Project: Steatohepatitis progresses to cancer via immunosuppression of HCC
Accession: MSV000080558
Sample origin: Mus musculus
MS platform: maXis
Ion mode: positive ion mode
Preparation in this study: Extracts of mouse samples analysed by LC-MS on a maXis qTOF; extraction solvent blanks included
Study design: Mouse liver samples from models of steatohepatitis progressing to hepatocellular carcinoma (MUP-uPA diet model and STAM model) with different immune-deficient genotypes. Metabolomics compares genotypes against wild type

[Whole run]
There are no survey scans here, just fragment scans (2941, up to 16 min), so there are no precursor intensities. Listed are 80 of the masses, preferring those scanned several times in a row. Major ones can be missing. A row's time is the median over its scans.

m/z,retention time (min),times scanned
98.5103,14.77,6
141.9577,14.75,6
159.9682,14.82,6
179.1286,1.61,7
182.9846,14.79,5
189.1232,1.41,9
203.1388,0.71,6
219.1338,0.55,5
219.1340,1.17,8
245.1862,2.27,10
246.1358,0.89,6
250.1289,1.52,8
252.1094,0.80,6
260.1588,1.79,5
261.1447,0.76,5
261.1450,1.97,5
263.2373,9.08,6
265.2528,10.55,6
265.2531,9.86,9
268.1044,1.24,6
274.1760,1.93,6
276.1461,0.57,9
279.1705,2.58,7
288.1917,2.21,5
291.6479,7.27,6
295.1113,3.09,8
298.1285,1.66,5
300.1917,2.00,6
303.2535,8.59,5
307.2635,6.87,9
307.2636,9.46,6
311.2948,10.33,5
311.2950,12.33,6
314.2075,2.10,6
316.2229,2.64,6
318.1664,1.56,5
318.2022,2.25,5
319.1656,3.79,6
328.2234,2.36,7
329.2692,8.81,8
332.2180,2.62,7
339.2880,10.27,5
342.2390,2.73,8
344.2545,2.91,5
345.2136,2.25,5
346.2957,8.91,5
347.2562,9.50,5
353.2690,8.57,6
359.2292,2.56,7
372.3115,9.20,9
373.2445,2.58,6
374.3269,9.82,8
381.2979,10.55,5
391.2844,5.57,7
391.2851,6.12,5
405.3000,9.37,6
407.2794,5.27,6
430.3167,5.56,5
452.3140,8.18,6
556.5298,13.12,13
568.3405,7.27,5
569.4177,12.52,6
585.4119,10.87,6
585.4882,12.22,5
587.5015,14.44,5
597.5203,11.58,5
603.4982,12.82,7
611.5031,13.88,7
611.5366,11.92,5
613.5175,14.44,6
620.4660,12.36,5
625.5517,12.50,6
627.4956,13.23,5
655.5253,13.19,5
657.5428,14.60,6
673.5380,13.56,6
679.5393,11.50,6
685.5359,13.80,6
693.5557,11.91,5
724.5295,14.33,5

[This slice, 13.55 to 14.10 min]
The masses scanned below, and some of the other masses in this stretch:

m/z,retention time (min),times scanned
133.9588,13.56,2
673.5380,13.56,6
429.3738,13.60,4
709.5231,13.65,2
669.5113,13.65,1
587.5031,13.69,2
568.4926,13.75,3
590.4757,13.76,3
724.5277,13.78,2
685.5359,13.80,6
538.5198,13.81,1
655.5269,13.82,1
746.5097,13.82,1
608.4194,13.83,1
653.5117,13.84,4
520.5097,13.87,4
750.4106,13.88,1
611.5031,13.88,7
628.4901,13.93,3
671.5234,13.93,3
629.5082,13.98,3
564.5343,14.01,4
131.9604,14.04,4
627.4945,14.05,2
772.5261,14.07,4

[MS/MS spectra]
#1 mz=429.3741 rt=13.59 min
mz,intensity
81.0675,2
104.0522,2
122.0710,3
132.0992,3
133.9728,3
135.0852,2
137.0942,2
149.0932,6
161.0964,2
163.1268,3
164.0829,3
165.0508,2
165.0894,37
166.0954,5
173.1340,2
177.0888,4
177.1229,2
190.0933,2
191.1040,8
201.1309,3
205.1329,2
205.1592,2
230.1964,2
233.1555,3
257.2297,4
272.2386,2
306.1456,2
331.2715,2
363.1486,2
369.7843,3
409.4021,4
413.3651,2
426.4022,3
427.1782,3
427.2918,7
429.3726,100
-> Best ion formula, uncertain: C29H49O2+.

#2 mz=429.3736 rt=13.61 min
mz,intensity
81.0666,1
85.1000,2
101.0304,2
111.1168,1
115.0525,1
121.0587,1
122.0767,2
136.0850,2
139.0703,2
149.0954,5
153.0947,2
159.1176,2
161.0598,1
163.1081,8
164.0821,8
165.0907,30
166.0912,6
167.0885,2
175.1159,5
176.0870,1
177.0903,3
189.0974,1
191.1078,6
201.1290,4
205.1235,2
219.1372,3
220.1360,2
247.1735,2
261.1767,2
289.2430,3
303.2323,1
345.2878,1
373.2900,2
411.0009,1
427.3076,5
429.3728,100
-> Ion formula C29H49O2+; adduct and structure open. A better scan would help confirm this.
Peak assignments: 85.1000 C6H13+ | 111.1168 C8H15+ | 149.0954 C10H13O+ | 161.0598 C10H9O2+ | 164.0821 C10H12O2+• | 165.0907 C10H13O2+ | 177.0903 C11H13O2+ | 219.1372 C14H19O2+ | 429.3728 C29H49O2+ (precursor)

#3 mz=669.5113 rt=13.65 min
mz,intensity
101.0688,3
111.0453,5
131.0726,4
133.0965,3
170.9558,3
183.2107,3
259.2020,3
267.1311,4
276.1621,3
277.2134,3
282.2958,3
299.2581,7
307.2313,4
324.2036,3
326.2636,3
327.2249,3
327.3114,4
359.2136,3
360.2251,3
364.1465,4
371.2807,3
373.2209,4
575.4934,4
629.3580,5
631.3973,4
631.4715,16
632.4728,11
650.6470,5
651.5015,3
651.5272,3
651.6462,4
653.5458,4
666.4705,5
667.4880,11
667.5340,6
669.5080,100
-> Best ion formula, uncertain: C42H69O6+. A better scan would help confirm this.

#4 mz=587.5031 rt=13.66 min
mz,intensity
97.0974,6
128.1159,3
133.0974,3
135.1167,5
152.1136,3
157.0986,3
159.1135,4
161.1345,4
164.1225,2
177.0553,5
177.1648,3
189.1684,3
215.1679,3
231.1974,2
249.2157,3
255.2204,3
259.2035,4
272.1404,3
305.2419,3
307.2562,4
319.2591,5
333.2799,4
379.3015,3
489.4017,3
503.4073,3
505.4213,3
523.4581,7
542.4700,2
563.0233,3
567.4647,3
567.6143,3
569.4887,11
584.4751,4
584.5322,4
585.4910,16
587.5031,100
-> Best ion formula, uncertain: C38H67O4+.

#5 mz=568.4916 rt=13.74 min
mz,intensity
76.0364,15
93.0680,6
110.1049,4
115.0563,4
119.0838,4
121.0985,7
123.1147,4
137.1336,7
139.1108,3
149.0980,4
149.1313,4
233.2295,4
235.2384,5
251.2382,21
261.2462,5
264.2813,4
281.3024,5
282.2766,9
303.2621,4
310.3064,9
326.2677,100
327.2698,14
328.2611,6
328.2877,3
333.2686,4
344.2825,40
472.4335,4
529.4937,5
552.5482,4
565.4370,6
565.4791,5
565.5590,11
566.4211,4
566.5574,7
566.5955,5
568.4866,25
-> Ion formula C34H66NO5+; adduct and structure open. A better scan would help confirm this.

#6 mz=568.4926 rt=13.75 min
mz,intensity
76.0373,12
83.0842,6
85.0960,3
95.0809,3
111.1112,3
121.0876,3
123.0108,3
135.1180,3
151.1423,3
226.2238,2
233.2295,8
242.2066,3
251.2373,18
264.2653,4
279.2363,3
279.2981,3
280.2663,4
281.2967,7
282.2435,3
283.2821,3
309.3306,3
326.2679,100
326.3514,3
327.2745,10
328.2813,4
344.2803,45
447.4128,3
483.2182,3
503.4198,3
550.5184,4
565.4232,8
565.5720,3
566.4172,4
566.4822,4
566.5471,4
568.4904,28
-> Ion C34H66NO5+, likely [M+H]+ of C34H65NO5; structure open. A better scan would help confirm this.
Chance of each structure for C34H65NO5 [M+H]+: CC(C)CCCCCCCCCCCC(=O)OC(CCCCCCCCCCCC(C)C)CC(=O)NCC(=O)O: 12% | 2-(7-nonadecanoyloxytridecanoylamino)acetic acid, CCCCCCCCCCCCCCCCCCC(=O)OC(CCCCCC)CCCCCC(=O)NCC(=O)O: 9% | 2-(9-dodecanoyloxyicosanoylamino)acetic acid, CCCCCCCCCCCC(=O)OC(CCCCCCCCCCC)CCCCCCCC(=O)NCC(=O)O: 9% | 2-(7-icosanoyloxydodecanoylamino)acetic acid, CCCCCCCCCCCCCCCCCCCC(=O)OC(CCCCC)CCCCCC(=O)NCC(=O)O: 8% | 2-(8-hexadecanoyloxyhexadecanoylamino)acetic acid, CCCCCCCCCCCCCCCC(=O)OC(CCCCCCCC)CCCCCCC(=O)NCC(=O)O: 6% | other: 56%
Peak assignments: 83.0842 C6H11+ | 326.2679 C19H36NO3+ | 568.4904 C34H66NO5+ (precursor)

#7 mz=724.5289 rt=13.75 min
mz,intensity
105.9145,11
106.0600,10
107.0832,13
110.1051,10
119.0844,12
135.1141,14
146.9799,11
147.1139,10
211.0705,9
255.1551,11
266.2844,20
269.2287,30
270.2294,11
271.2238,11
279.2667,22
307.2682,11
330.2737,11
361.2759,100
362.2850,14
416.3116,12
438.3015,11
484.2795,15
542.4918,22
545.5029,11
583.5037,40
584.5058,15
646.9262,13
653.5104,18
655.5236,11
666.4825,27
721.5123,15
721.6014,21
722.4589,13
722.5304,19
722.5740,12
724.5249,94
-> Likely the lipid PE O-36:5 (C41H74NO7P, [M+H]+).
Peak assignments: 119.0844 C9H11+ | 279.2667 C19H35O+ | 361.2759 C26H35N+• | 484.2795 C25H43NO6P+ | 542.4918 C36H64NO2+ | 545.5029 C33H70O3P+ | 583.5037 C39H67O3+ | 653.5104 C38H72NO5P+• | 666.4825 C38H69NO6P+ | 724.5249 C41H75NO7P+ (precursor)

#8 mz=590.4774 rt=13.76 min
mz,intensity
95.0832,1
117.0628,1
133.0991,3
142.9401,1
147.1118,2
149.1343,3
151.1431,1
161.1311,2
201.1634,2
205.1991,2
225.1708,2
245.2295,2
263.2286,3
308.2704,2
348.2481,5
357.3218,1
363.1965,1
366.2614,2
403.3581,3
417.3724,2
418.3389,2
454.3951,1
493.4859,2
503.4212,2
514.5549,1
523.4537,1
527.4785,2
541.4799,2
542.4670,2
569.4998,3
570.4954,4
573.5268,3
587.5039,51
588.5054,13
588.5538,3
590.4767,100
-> Comes out with scan 6, and together they fit one molecule, C34H65NO5, as [M+H]+ there and [M+Na]+ here. Going by this scan only: Best ion formula, uncertain: C36H64NO5+. A better scan would help confirm this.

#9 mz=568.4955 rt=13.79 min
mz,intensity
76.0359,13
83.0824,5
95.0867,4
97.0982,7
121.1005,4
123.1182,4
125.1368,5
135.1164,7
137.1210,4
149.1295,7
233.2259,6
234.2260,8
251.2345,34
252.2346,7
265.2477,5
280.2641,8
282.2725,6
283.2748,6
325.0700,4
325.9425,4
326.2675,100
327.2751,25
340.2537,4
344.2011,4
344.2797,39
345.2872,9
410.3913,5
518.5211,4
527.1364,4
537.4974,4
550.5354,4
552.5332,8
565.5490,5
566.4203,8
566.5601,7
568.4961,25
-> Ion C34H66NO5+, likely [M+H]+ of C34H65NO5; structure open. A better scan would help confirm this.
Chance of each structure for C34H65NO5 [M+H]+: CC(C)CCCCCCCCCCCC(=O)OC(CCCCCCCCCCCC(C)C)CC(=O)NCC(=O)O: 12% | 2-(7-nonadecanoyloxytridecanoylamino)acetic acid, CCCCCCCCCCCCCCCCCCC(=O)OC(CCCCCC)CCCCCC(=O)NCC(=O)O: 9% | 2-(9-dodecanoyloxyicosanoylamino)acetic acid, CCCCCCCCCCCC(=O)OC(CCCCCCCCCCC)CCCCCCCC(=O)NCC(=O)O: 9% | 2-(7-icosanoyloxydodecanoylamino)acetic acid, CCCCCCCCCCCCCCCCCCCC(=O)OC(CCCCC)CCCCCC(=O)NCC(=O)O: 8% | 2-(8-hexadecanoyloxyhexadecanoylamino)acetic acid, CCCCCCCCCCCCCCCC(=O)OC(CCCCCCCC)CCCCCCC(=O)NCC(=O)O: 6% | other: 56%
Peak assignments: 135.1164 C10H15+ | 233.2259 C17H29+ | 326.2675 C19H36NO3+ | 568.4961 C34H66NO5+ (precursor)

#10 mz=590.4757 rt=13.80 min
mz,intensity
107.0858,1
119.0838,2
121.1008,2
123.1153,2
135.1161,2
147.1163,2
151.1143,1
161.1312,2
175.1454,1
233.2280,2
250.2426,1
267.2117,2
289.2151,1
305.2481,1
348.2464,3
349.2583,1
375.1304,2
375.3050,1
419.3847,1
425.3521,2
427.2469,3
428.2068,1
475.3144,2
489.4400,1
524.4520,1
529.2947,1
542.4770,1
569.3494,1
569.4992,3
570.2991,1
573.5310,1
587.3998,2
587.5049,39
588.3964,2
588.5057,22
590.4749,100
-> Comes out with scan 6, and the two masses fit one molecule, C34H65NO5, as [M+H]+ there and [M+Na]+ here. So this ion is probably C34H65NNaO5+.

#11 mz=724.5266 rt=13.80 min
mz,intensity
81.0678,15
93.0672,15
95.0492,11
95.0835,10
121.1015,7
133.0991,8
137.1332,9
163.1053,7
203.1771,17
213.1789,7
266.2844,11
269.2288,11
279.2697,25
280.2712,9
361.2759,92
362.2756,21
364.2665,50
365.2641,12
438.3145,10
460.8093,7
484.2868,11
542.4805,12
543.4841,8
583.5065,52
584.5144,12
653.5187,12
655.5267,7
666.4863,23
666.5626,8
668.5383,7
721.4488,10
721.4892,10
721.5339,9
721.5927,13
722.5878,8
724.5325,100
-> Precursor loses C2H8NO4P to 583.5065. Fragments with one fitting formula: 95.0492 C6H7O+. No confident formula. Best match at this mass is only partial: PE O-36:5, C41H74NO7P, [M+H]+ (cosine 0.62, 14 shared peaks).

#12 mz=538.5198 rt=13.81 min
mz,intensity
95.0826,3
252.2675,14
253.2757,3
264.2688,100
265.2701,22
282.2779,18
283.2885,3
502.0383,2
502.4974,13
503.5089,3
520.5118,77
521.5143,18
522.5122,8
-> Fragments are those of a ceramide. Mass fits Cer 18:1;O2/16:0, C34H67NO3, as [M+H]+.
Peak assignments: 252.2675 C17H34N+ | 282.2779 C18H36NO+ | 502.4974 C34H64NO+

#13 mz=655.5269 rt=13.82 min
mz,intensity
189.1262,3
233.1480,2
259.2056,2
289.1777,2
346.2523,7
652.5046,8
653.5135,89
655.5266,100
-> Best ion formula, uncertain: C42H71O5+. A better scan would help confirm this.

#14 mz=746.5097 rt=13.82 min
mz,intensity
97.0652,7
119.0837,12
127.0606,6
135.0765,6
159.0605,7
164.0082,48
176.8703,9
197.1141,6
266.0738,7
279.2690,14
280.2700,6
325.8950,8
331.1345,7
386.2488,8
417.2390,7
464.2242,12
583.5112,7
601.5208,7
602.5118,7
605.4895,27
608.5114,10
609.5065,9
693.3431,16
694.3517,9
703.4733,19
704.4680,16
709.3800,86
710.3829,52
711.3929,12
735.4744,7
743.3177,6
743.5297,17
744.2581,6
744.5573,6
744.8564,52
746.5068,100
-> Elutes with scan 7, and together they fit one molecule, C41H74NO7P, as [M+H]+ there and [M+Na]+ here. The ion is then C41H74NNaO7P+.

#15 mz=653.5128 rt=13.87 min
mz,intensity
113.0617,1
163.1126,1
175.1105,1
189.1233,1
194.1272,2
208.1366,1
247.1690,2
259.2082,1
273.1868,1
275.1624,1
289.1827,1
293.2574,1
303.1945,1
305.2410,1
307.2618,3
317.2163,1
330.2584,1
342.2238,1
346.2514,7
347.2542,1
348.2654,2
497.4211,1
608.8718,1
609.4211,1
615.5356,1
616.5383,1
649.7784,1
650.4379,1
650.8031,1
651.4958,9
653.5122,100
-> Best ion formula, uncertain: C40H70NaO5+. This ion alone may not settle the call.

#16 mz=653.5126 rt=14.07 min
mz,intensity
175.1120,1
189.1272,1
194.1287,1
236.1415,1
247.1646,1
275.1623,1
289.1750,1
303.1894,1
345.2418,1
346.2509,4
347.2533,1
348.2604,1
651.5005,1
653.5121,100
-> Best ion formula, uncertain: C40H70NaO5+. This ion alone may not settle the call.

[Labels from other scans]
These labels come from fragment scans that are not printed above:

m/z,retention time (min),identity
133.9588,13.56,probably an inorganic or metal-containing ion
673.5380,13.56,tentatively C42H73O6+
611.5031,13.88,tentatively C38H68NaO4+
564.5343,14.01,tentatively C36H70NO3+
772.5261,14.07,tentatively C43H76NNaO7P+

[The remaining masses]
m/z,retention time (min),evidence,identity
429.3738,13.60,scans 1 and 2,tentatively C29H49O2+
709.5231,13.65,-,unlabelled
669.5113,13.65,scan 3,tentatively C42H69O6+
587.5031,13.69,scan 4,tentatively C38H67O4+
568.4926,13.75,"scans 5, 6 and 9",probably C34H65NO5 [M+H]+
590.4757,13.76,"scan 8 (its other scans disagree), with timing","tentatively C36H64NO5+, though it may just be [M+Na]+ of the molecule that gives 568.4926 (C34H65NO5)"
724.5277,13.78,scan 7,"likely PE O-36:5, C41H74NO7P [M+H]+"
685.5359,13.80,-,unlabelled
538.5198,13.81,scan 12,"Cer 18:1;O2/16:0, C34H67NO3 [M+H]+"
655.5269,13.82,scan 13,tentatively C42H71O5+
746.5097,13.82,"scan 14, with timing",probably [M+Na]+ of the molecule that gives 724.5277 (likely PE O-36:5)
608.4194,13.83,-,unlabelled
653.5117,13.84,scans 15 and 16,tentatively C40H70NaO5+
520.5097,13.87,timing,probably [M+H-H2O]+ of the molecule that gives 538.5198 (Cer 18:1;O2/16:0)
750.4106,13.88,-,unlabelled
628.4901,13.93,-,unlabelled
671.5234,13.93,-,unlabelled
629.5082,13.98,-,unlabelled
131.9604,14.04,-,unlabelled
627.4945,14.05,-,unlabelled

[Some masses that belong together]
- At 13.78 min, 2 masses probably come from one molecule, likely PE O-36:5 (C41H74NO7P): 724.5277 [M+H]+ and 746.5097 [M+Na]+.
- At 13.81 min, 2 masses probably come from one molecule, Cer 18:1;O2/16:0 (C34H67NO3): 538.5198 [M+H]+ and 520.5097 [M+H-H2O]+.